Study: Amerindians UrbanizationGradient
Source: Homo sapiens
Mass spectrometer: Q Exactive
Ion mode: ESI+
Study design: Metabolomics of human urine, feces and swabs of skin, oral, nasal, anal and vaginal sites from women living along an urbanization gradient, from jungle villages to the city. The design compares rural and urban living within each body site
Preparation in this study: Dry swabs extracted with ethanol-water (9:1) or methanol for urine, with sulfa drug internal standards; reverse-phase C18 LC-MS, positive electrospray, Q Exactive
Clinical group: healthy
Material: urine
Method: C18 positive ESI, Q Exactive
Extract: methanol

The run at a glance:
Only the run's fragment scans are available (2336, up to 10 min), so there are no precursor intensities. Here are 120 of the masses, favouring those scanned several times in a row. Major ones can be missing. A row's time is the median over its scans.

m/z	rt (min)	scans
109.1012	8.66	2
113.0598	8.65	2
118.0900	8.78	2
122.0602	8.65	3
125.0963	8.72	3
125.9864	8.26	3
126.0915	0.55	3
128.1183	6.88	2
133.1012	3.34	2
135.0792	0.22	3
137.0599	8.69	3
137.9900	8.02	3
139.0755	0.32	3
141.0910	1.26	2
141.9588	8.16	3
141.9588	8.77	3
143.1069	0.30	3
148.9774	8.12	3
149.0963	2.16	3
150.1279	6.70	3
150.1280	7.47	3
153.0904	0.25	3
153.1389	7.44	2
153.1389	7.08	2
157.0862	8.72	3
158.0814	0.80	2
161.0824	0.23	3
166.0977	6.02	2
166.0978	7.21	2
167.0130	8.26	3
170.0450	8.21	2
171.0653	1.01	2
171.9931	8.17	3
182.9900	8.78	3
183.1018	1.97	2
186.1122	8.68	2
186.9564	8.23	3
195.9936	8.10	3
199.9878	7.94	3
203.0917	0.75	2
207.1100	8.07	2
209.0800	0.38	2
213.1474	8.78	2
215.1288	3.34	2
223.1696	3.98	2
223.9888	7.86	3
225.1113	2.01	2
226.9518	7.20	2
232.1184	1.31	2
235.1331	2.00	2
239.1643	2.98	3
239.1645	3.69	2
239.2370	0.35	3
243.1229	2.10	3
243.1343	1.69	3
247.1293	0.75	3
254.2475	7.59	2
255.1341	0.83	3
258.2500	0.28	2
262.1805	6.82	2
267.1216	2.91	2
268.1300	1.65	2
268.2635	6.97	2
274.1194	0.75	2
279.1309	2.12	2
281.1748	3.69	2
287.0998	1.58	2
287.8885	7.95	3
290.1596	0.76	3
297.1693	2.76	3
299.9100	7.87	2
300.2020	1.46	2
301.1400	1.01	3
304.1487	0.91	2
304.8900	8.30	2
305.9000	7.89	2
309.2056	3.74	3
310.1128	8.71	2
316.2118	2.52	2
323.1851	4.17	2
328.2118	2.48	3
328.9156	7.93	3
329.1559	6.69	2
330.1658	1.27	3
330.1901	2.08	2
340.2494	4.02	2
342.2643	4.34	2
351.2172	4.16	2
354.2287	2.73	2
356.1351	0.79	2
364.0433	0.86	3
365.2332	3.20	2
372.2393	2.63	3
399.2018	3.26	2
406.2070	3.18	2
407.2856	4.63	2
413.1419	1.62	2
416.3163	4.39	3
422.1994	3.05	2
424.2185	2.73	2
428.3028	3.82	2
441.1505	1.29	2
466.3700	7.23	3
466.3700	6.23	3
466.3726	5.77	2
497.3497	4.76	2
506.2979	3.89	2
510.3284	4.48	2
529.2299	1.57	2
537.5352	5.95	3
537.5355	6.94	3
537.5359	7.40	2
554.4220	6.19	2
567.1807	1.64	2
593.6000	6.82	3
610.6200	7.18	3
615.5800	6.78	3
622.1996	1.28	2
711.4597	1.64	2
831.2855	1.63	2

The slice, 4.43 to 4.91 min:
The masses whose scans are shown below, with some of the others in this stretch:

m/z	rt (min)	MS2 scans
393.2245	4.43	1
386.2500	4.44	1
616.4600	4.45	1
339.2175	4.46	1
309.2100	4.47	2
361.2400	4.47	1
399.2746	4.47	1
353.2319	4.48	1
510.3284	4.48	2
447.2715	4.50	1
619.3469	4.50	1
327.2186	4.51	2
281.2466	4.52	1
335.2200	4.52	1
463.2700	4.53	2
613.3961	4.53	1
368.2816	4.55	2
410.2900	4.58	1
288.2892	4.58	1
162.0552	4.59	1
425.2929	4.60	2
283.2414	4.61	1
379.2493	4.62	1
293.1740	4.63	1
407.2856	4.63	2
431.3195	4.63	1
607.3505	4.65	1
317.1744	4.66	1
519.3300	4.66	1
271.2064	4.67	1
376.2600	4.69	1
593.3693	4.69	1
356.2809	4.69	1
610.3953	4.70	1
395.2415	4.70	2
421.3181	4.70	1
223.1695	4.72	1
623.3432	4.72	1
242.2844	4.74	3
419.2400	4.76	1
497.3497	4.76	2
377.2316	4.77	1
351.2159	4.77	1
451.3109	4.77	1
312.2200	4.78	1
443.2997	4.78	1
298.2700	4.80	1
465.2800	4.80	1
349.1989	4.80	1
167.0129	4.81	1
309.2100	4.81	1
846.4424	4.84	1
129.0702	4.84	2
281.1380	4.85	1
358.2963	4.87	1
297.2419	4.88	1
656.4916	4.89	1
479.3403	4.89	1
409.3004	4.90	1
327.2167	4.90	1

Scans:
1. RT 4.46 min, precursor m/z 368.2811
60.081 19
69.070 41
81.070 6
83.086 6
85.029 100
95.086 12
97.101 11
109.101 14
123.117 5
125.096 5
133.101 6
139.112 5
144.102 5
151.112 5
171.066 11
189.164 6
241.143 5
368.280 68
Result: Fragments are those of a acylcarnitine. Mass fits CAR 14:2, C21H37NO4, as [M+H]+.
Peaks:
  60.081: C3H10N+
  69.070: C5H9+
  81.070: C6H9+
  83.086: C6H11+
  85.029: C4H5O2+
  95.086: C7H11+
  97.101: C7H13+
  109.101: C8H13+
  123.117: C9H15+
  125.096: C8H13O+
  133.101: C10H13+
  139.112: C9H15O+
  144.102: C7H14NO2+
  151.112: C10H15O+
  171.066: C8H11O4+
  189.164: C14H21+
  241.143: C13H21O4+
  368.280: precursor

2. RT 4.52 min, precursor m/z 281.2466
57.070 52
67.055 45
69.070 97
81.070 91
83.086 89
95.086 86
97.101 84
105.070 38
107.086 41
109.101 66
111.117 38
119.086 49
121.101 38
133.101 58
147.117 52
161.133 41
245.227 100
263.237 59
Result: Ion formula C18H33O2+; adduct and structure open. (p = 1.00).
Peaks:
  57.070: C4H9+
  67.055: C5H7+
  69.070: C5H9+
  81.070: C6H9+
  83.086: C6H11+
  95.086: C7H11+
  97.101: C7H13+
  105.070: C8H9+
  107.086: C8H11+
  109.101: C8H13+
  111.117: C8H15+
  119.086: C9H11+
  121.101: C9H13+
  133.101: C10H13+
  147.117: C11H15+
  245.227: C18H29+ (loss of 2 H2O)
  263.237: C18H31O+ (loss of H2O)

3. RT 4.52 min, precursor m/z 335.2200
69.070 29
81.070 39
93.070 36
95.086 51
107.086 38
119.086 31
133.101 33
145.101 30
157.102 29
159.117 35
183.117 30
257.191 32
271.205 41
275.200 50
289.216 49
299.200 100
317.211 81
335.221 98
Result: Ion formula C20H31O4+; adduct and structure open. (p = 1.00).
Peaks:
  69.070: C5H9+
  81.070: C6H9+
  93.070: C7H9+
  95.086: C7H11+
  107.086: C8H11+
  119.086: C9H11+
  133.101: C10H13+
  145.101: C11H13+
  157.102: C12H13+
  159.117: C12H15+
  183.117: C14H15+
  257.191: C18H25O+ (loss of C2H6O3)
  271.205: C19H27O+ (loss of CH2O2 + H2O)
  275.200: C18H27O2+ (loss of C2H4O2)
  289.216: C19H29O2+ (loss of CH2O2)
  299.200: C20H27O2+ (loss of 2 H2O)
  317.211: C20H29O3+ (loss of H2O)
  335.221: precursor

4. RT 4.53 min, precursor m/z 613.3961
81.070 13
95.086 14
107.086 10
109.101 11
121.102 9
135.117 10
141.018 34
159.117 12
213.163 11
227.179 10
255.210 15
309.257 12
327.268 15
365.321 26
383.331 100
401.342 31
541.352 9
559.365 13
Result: Likely formula C33H56O10 ([M+H]+, ion C33H57O10+). (p = 0.95).
Ranked candidates for C33H56O10 [M+H]+:
  cholestane-3,7,12,25-tetrol-3-glucuronide, CC(CCCC(C)(C)O)C1CCC2C3C(O)CC4CC(OC5OC(C(=O)O)C(O)C(O)C5O)CCC4(C)C3CC(O)C12C (0.28)
  CC(C)C(O)CCC(C)C1CCC2C3C(O)CC4CC(OC5OC(C(=O)O)C(O)C(O)C5O)CCC4(C)C3CC(O)C12C (in silico) (0.03)
  not listed (0.69)
Peaks:
  81.070: C6H9+
  95.086: C7H11+
  107.086: C8H11+
  109.101: C8H13+
  121.102: C9H13+
  135.117: C10H15+
  141.018: C6H5O4+
  159.117: C12H15+
  213.163: C16H21+
  227.179: C17H23+
  255.210: C19H27+
  309.257: C23H33+
  327.268: C23H35O+
  383.331: C27H43O+
  401.342: C27H45O2+
  541.352: C33H49O6+
  559.365: C33H51O7+ (loss of 3 H2O)

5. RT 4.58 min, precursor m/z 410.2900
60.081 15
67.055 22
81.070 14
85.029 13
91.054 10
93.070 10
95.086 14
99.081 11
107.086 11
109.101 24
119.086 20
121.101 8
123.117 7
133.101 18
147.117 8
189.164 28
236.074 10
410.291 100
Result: Level 3: CAR 16:3;O | C23H39NO5 | [M+H]+.
Peaks:
  60.081: C3H10N+
  67.055: C5H7+
  81.070: C6H9+
  85.029: C4H5O2+
  91.054: C7H7+
  93.070: C7H9+
  95.086: C7H11+
  99.081: C6H11O+
  107.086: C8H11+
  109.101: C8H13+
  119.086: C9H11+
  121.101: C9H13+
  123.117: C9H15+
  133.101: C10H13+
  147.117: C11H15+
  189.164: C14H21+
  410.291: precursor

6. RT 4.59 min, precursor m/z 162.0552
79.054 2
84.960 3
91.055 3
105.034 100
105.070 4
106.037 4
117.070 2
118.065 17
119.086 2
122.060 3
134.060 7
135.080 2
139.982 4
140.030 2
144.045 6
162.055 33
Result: Ion formula C9H8NO2+; adduct and structure open. (p = 0.99).
Peaks:
  105.034: C7H5O+ (loss of C2H3NO)
  118.065: C8H8N+ (loss of CO2)
  134.060: C8H8NO+ (loss of CO)
  144.045: C9H6NO+ (loss of H2O)
  162.055: precursor

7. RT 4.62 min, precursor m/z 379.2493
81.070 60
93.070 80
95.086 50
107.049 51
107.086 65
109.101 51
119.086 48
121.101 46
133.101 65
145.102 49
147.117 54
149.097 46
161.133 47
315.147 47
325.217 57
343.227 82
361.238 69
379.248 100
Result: Likely formula C22H34O5 ([M+H]+, ion C22H35O5+). (p = 0.82).
Peaks:
  81.070: C6H9+
  93.070: C7H9+
  95.086: C7H11+
  107.049: C7H7O+
  107.086: C8H11+
  109.101: C8H13+
  119.086: C9H11+
  121.101: C9H13+
  133.101: C10H13+
  145.102: C11H13+
  147.117: C11H15+
  149.097: C10H13O+
  161.133: C12H17+
  325.217: C22H29O2+ (loss of 3 H2O)
  343.227: C22H31O3+ (loss of 2 H2O)
  361.238: C22H33O4+ (loss of H2O)
  379.248: precursor

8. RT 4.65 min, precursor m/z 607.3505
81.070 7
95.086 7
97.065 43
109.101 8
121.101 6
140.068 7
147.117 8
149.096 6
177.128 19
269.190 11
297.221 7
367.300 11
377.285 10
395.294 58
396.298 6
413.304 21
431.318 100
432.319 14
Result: Likely formula C33H50O10 ([M+H]+, ion C33H51O10+). (p = 0.99).
Peaks:
  81.070: C6H9+
  95.086: C7H11+
  97.065: C6H9O+
  109.101: C8H13+
  121.101: C9H13+
  147.117: C11H15+
  149.096: C10H13O+
  177.128: C12H17O+
  269.190: C19H25O+
  297.221: C21H29O+
  367.300: C26H39O+
  377.285: C27H37O+
  395.294: C27H39O2+
  413.304: C27H41O3+
  431.318: C27H43O4+

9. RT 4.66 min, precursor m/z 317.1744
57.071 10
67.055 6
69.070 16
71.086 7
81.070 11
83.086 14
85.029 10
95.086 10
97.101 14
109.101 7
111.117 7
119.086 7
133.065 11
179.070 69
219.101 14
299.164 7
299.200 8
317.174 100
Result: Ion formula C19H25O4+; adduct and structure open. (p = 0.99).
Peaks:
  57.071: C4H9+
  67.055: C5H7+
  69.070: C5H9+
  71.086: C5H11+
  81.070: C6H9+
  83.086: C6H11+
  85.029: C4H5O2+
  95.086: C7H11+
  97.101: C7H13+
  109.101: C8H13+
  111.117: C8H15+
  119.086: C9H11+
  133.065: C9H9O+
  179.070: C10H11O3+
  219.101: C13H15O3+ (loss of C6H10O)
  299.164: C19H23O3+ (loss of H2O)
  317.174: precursor

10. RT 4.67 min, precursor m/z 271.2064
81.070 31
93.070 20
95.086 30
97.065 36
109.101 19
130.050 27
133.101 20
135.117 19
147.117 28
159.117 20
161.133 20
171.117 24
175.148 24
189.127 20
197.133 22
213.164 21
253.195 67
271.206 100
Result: Ion formula C19H27O+; adduct and structure open. (p = 1.00).
Peaks:
  81.070: C6H9+
  93.070: C7H9+
  95.086: C7H11+
  97.065: C6H9O+
  109.101: C8H13+
  133.101: C10H13+
  135.117: C10H15+
  147.117: C11H15+
  159.117: C12H15+
  161.133: C12H17+
  171.117: C13H15+
  175.148: C13H19+ (loss of C6H8O)
  189.127: C13H17O+ (loss of C6H10)
  197.133: C15H17+ (loss of C4H10O)
  213.164: C16H21+ (loss of C3H6O)
  253.195: C19H25+ (loss of H2O)
  271.206: precursor

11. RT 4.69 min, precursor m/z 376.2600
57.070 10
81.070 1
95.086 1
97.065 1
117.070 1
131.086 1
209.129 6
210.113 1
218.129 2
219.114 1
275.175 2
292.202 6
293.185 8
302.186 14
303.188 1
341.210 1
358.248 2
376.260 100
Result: Ion formula C21H34N3O3+; adduct and structure open. (p = 0.93).
Peaks:
  57.070: C4H9+
  81.070: C6H9+
  95.086: C7H11+
  97.065: C6H9O+
  117.070: C9H9+
  131.086: C10H11+
  209.129: C11H17N2O2+
  210.113: C11H16NO3+
  218.129: C12H16N3O+
  219.114: C12H15N2O2+
  275.175: C16H23N2O2+
  292.202: C16H26N3O2+ (loss of C5H8O)
  293.185: C16H25N2O3+ (loss of C5H9N)
  302.186: C17H24N3O2+ (loss of C4H10O)
  358.248: C21H32N3O2+ (loss of H2O)
  376.260: precursor

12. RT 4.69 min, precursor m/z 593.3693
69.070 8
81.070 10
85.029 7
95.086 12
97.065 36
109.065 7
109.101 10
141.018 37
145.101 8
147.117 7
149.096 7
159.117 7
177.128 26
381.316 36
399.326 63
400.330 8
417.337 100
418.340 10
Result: Likely formula C33H52O9 ([M+H]+, ion C33H53O9+). (p = 0.97).
Peaks:
  69.070: C5H9+
  81.070: C6H9+
  85.029: C4H5O2+
  95.086: C7H11+
  97.065: C6H9O+
  109.065: C7H9O+
  109.101: C8H13+
  141.018: C6H5O4+
  145.101: C11H13+
  147.117: C11H15+
  149.096: C10H13O+
  159.117: C12H15+
  177.128: C12H17O+
  381.316: C27H41O+
  399.326: C27H43O2+
  417.337: C27H45O3+

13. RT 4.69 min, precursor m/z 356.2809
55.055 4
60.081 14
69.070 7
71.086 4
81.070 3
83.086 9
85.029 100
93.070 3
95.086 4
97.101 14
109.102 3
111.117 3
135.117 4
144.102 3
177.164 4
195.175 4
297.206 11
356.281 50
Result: [M+H]+ of CAR 13:1, C20H37NO4 (rule-based lipid annotation).
Peaks:
  60.081: C3H10N+
  69.070: C5H9+
  71.086: C5H11+
  83.086: C6H11+
  85.029: C4H5O2+
  97.101: C7H13+
  177.164: C13H21+
  195.175: C13H23O+
  297.206: C17H29O4+ (loss of C3H9N)
  356.281: precursor

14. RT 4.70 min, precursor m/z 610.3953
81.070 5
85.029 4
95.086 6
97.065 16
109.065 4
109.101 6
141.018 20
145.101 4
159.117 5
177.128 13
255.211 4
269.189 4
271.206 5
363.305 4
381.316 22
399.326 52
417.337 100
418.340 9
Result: Comes out with scan 12, and together they fit one molecule, C33H52O9, as [M+H]+ there and [M+NH4]+ here. So this ion is probably C33H56NO9+.
Peaks:
  81.070: C6H9+
  85.029: C4H5O2+
  95.086: C7H11+
  97.065: C6H9O+
  109.101: C8H13+
  141.018: C6H5O4+
  145.101: C11H13+
  159.117: C12H15+
  177.128: C12H17O+
  255.211: C19H27+
  271.206: C19H27O+
  381.316: C27H41O+
  399.326: C27H43O2+
  417.337: C27H45O3+

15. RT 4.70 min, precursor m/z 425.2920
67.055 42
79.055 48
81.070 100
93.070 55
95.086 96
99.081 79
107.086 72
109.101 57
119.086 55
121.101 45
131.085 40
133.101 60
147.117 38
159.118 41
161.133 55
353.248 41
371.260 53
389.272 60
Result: Likely formula C24H40O6 ([M+H]+, ion C24H41O6+). (p = 0.76).
Ranked candidates for C24H40O6 [M+H]+:
  muqubilone, CC(=O)CCCC(C)(C)C(=O)CCC(C)=CCCC1(C)CCC(C(C)C(=O)O)OO1 (0.23)
  CCC1C(CCCCCCC2(C)CC(C)(CC(=O)O)OO2)C2C(O)C(O)C=C(C)C12 (0.04)
  not listed (0.73)
Peaks:
  67.055: C5H7+
  79.055: C6H7+
  81.070: C6H9+
  93.070: C7H9+
  95.086: C7H11+
  99.081: C6H11O+
  107.086: C8H11+
  109.101: C8H13+
  119.086: C9H11+
  121.101: C9H13+
  131.085: C10H11+
  133.101: C10H13+
  147.117: C11H15+
  159.118: C12H15+
  161.133: C12H17+
  353.248: C24H33O2+
  371.260: C24H35O3+ (loss of 3 H2O)

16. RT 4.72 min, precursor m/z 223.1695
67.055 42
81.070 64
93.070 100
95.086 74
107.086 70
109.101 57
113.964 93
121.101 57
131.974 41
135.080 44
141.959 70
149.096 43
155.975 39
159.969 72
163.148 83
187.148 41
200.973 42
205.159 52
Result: Ion formula C14H23O2+; adduct and structure open. (p = 0.98).
Peaks:
  67.055: C5H7+
  81.070: C6H9+
  93.070: C7H9+
  95.086: C7H11+
  107.086: C8H11+
  109.101: C8H13+
  121.101: C9H13+
  135.080: C9H11O+ (loss of C5H12O)
  149.096: C10H13O+ (loss of C4H10O)
  163.148: C12H19+ (loss of C2H4O2)
  187.148: C14H19+ (loss of 2 H2O)
  205.159: C14H21O+ (loss of H2O)

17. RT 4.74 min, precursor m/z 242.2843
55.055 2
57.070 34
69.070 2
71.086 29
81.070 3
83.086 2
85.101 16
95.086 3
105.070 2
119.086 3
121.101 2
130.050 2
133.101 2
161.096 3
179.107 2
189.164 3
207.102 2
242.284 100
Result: Ion formula C16H36N+; adduct and structure open. (p = 1.00).
Peaks:
  55.055: C4H7+
  57.070: C4H9+
  69.070: C5H9+
  71.086: C5H11+
  83.086: C6H11+
  85.101: C6H13+
  242.284: precursor

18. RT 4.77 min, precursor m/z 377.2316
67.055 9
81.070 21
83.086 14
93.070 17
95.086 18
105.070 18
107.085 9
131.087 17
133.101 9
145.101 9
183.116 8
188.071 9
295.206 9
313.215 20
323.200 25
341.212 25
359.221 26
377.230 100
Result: Ion formula C22H33O5+; adduct and structure open. (p = 0.99).
Peaks:
  67.055: C5H7+
  81.070: C6H9+
  83.086: C6H11+
  93.070: C7H9+
  95.086: C7H11+
  105.070: C8H9+
  107.085: C8H11+
  133.101: C10H13+
  145.101: C11H13+
  183.116: C14H15+
  295.206: C21H27O+
  313.215: C21H29O2+ (loss of CH2O2 + H2O)
  323.200: C22H27O2+ (loss of 3 H2O)
  341.212: C22H29O3+ (loss of 2 H2O)
  359.221: C22H31O4+ (loss of H2O)
  377.230: precursor

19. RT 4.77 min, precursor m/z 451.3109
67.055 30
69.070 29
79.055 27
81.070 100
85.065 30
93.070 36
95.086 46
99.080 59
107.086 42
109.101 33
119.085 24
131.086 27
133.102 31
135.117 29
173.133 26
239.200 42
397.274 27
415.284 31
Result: By mass alone: 173.133 C13H17+, 135.117 C10H15+, 133.102 C10H13+, 131.086 C10H11+, 119.085 C9H11+, 109.101 C8H13+, 107.086 C8H11+, 95.086 C7H11+, 93.070 C7H9+, 81.070 C6H9+, 79.055 C6H7+, 69.070 C5H9+, 67.055 C5H7+. Formula: undetermined. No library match.

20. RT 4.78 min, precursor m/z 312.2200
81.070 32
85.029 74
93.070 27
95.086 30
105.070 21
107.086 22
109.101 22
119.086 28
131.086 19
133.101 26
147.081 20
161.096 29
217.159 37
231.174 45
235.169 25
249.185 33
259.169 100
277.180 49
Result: Best ion formula, uncertain: C17H30NO4+. (p = 0.79).
Peaks:
  81.070: C6H9+
  85.029: C4H5O2+
  93.070: C7H9+
  95.086: C7H11+
  105.070: C8H9+
  107.086: C8H11+
  109.101: C8H13+
  119.086: C9H11+
  131.086: C10H11+
  133.101: C10H13+
  147.081: C10H11O+
  161.096: C11H13O+
  217.159: C15H21O+
  231.174: C16H23O+
  235.169: C15H23O2+ (loss of C2H7NO2)
  249.185: C16H25O2+ (loss of CH5NO2)
  259.169: C17H23O2+ (loss of 2 H2O + NH3)
  277.180: C17H25O3+ (loss of H2O + NH3)

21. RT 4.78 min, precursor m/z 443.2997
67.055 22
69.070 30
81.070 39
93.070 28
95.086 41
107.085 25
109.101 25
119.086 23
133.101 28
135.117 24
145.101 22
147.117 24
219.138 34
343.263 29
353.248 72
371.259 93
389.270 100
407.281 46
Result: Losses from the precursor: 3 H2O to 389.270. By mass alone: 147.117 C11H15+, 145.101 C11H13+, 135.117 C10H15+, 133.101 C10H13+, 119.086 C9H11+, 109.101 C8H13+, 107.085 C8H11+, 95.086 C7H11+, 93.070 C7H9+, 81.070 C6H9+, 69.070 C5H9+, 67.055 C5H7+. Formula: undetermined. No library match.

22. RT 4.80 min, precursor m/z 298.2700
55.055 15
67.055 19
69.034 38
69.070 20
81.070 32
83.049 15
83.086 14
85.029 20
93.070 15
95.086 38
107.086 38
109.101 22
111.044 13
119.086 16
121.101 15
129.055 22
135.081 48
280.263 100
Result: By mass alone: 95.086 C7H11+, 93.070 C7H9+, 85.029 C4H5O2+, 83.086 C6H11+, 83.049 C5H7O+, 81.070 C6H9+, 69.070 C5H9+, 69.034 C4H5O+, 67.055 C5H7+, 55.055 C4H7+. Formula: undetermined. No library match.

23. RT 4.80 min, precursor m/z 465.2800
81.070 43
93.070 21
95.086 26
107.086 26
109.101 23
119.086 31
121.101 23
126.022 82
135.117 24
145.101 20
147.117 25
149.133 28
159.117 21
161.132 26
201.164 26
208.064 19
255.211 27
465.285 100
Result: By mass alone: 161.132 C12H17+, 159.117 C12H15+, 149.133 C11H17+, 147.117 C11H15+, 145.101 C11H13+, 135.117 C10H15+, 121.101 C9H13+, 119.086 C9H11+, 109.101 C8H13+, 107.086 C8H11+, 95.086 C7H11+, 93.070 C7H9+, 81.070 C6H9+. Formula: undetermined. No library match.

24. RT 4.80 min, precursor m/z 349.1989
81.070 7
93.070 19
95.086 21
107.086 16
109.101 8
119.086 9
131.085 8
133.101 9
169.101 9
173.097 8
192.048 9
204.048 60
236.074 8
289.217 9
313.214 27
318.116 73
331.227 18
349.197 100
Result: By mass alone: 169.101 C13H13+, 133.101 C10H13+, 131.085 C10H11+, 119.086 C9H11+, 109.101 C8H13+, 107.086 C8H11+, 95.086 C7H11+, 93.070 C7H9+, 81.070 C6H9+. Formula: undetermined. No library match.

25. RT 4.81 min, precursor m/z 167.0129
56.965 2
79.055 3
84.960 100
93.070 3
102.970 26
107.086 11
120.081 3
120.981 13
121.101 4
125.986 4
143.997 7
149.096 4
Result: Likely inorganic or metal-containing ion. (p = 0.80)

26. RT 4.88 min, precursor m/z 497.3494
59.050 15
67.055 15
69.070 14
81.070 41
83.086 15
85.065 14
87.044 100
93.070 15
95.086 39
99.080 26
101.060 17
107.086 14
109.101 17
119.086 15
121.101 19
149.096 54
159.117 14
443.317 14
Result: Best ion formula, uncertain: C28H49O7+. This ion alone may not settle the call. (p = 0.65).
Peaks:
  59.050: C3H7O+
  67.055: C5H7+
  69.070: C5H9+
  81.070: C6H9+
  83.086: C6H11+
  85.065: C5H9O+
  87.044: C4H7O2+
  93.070: C7H9+
  95.086: C7H11+
  99.080: C6H11O+
  101.060: C5H9O2+
  107.086: C8H11+
  109.101: C8H13+
  119.086: C9H11+
  121.101: C9H13+
  149.096: C10H13O+
  159.117: C12H15+
  443.317: C28H43O4+ (loss of 3 H2O)

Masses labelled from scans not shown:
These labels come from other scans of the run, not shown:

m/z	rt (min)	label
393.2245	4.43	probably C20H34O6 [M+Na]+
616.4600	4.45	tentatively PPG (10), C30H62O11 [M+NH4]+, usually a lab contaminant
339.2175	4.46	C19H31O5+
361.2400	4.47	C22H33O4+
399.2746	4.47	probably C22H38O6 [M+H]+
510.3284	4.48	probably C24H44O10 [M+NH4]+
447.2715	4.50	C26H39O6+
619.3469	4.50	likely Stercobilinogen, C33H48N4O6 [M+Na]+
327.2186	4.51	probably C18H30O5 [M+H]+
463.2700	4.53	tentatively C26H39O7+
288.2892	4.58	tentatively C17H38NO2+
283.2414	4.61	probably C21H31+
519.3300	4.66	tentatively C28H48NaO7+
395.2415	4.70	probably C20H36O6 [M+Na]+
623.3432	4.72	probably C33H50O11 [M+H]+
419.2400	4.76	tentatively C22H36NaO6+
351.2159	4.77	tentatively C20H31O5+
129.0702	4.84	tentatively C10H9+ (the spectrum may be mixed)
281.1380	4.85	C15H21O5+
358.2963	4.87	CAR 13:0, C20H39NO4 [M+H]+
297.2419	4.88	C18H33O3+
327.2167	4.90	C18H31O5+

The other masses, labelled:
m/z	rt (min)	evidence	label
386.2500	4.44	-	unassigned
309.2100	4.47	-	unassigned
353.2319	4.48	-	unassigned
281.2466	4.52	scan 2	C18H33O2+
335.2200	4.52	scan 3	C20H31O4+
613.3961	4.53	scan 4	probably C33H56O10 [M+H]+
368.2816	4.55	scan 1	CAR 14:2, C21H37NO4 [M+H]+
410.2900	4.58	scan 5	CAR 16:3;O, C23H39NO5 [M+H]+
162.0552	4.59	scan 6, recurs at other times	C9H8NO2+ (perhaps background, or a peak's tail)
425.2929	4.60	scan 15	probably C24H40O6 [M+H]+
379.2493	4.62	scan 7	probably C22H34O5 [M+H]+
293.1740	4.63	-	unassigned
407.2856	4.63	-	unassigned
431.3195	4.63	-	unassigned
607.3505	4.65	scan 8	probably C33H50O10 [M+H]+
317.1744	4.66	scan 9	C19H25O4+
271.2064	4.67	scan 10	C19H27O+
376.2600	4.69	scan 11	C21H34N3O3+
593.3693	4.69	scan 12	probably C33H52O9 [M+H]+
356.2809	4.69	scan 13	CAR 13:1, C20H37NO4 [M+H]+
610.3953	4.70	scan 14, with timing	probably [M+NH4]+ of the molecule that gives 593.3693 (C33H52O9)
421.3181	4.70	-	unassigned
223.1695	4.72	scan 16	C14H23O2+
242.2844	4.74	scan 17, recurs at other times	C16H36N+ (perhaps background, or a peak's tail)
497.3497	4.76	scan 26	tentatively C28H49O7+
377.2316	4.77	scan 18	C22H33O5+
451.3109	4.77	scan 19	unassigned
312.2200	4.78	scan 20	tentatively C17H30NO4+
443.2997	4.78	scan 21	unassigned
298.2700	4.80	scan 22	unassigned
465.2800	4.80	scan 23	unassigned
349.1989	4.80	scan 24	unassigned
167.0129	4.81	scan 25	probably an inorganic or metal-containing ion
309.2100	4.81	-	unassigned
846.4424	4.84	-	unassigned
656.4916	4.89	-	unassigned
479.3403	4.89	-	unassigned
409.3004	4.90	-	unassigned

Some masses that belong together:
- At 4.69 min, 2 masses probably come from one molecule, C33H52O9: 593.3693 [M+H]+ and 610.3953 [M+NH4]+.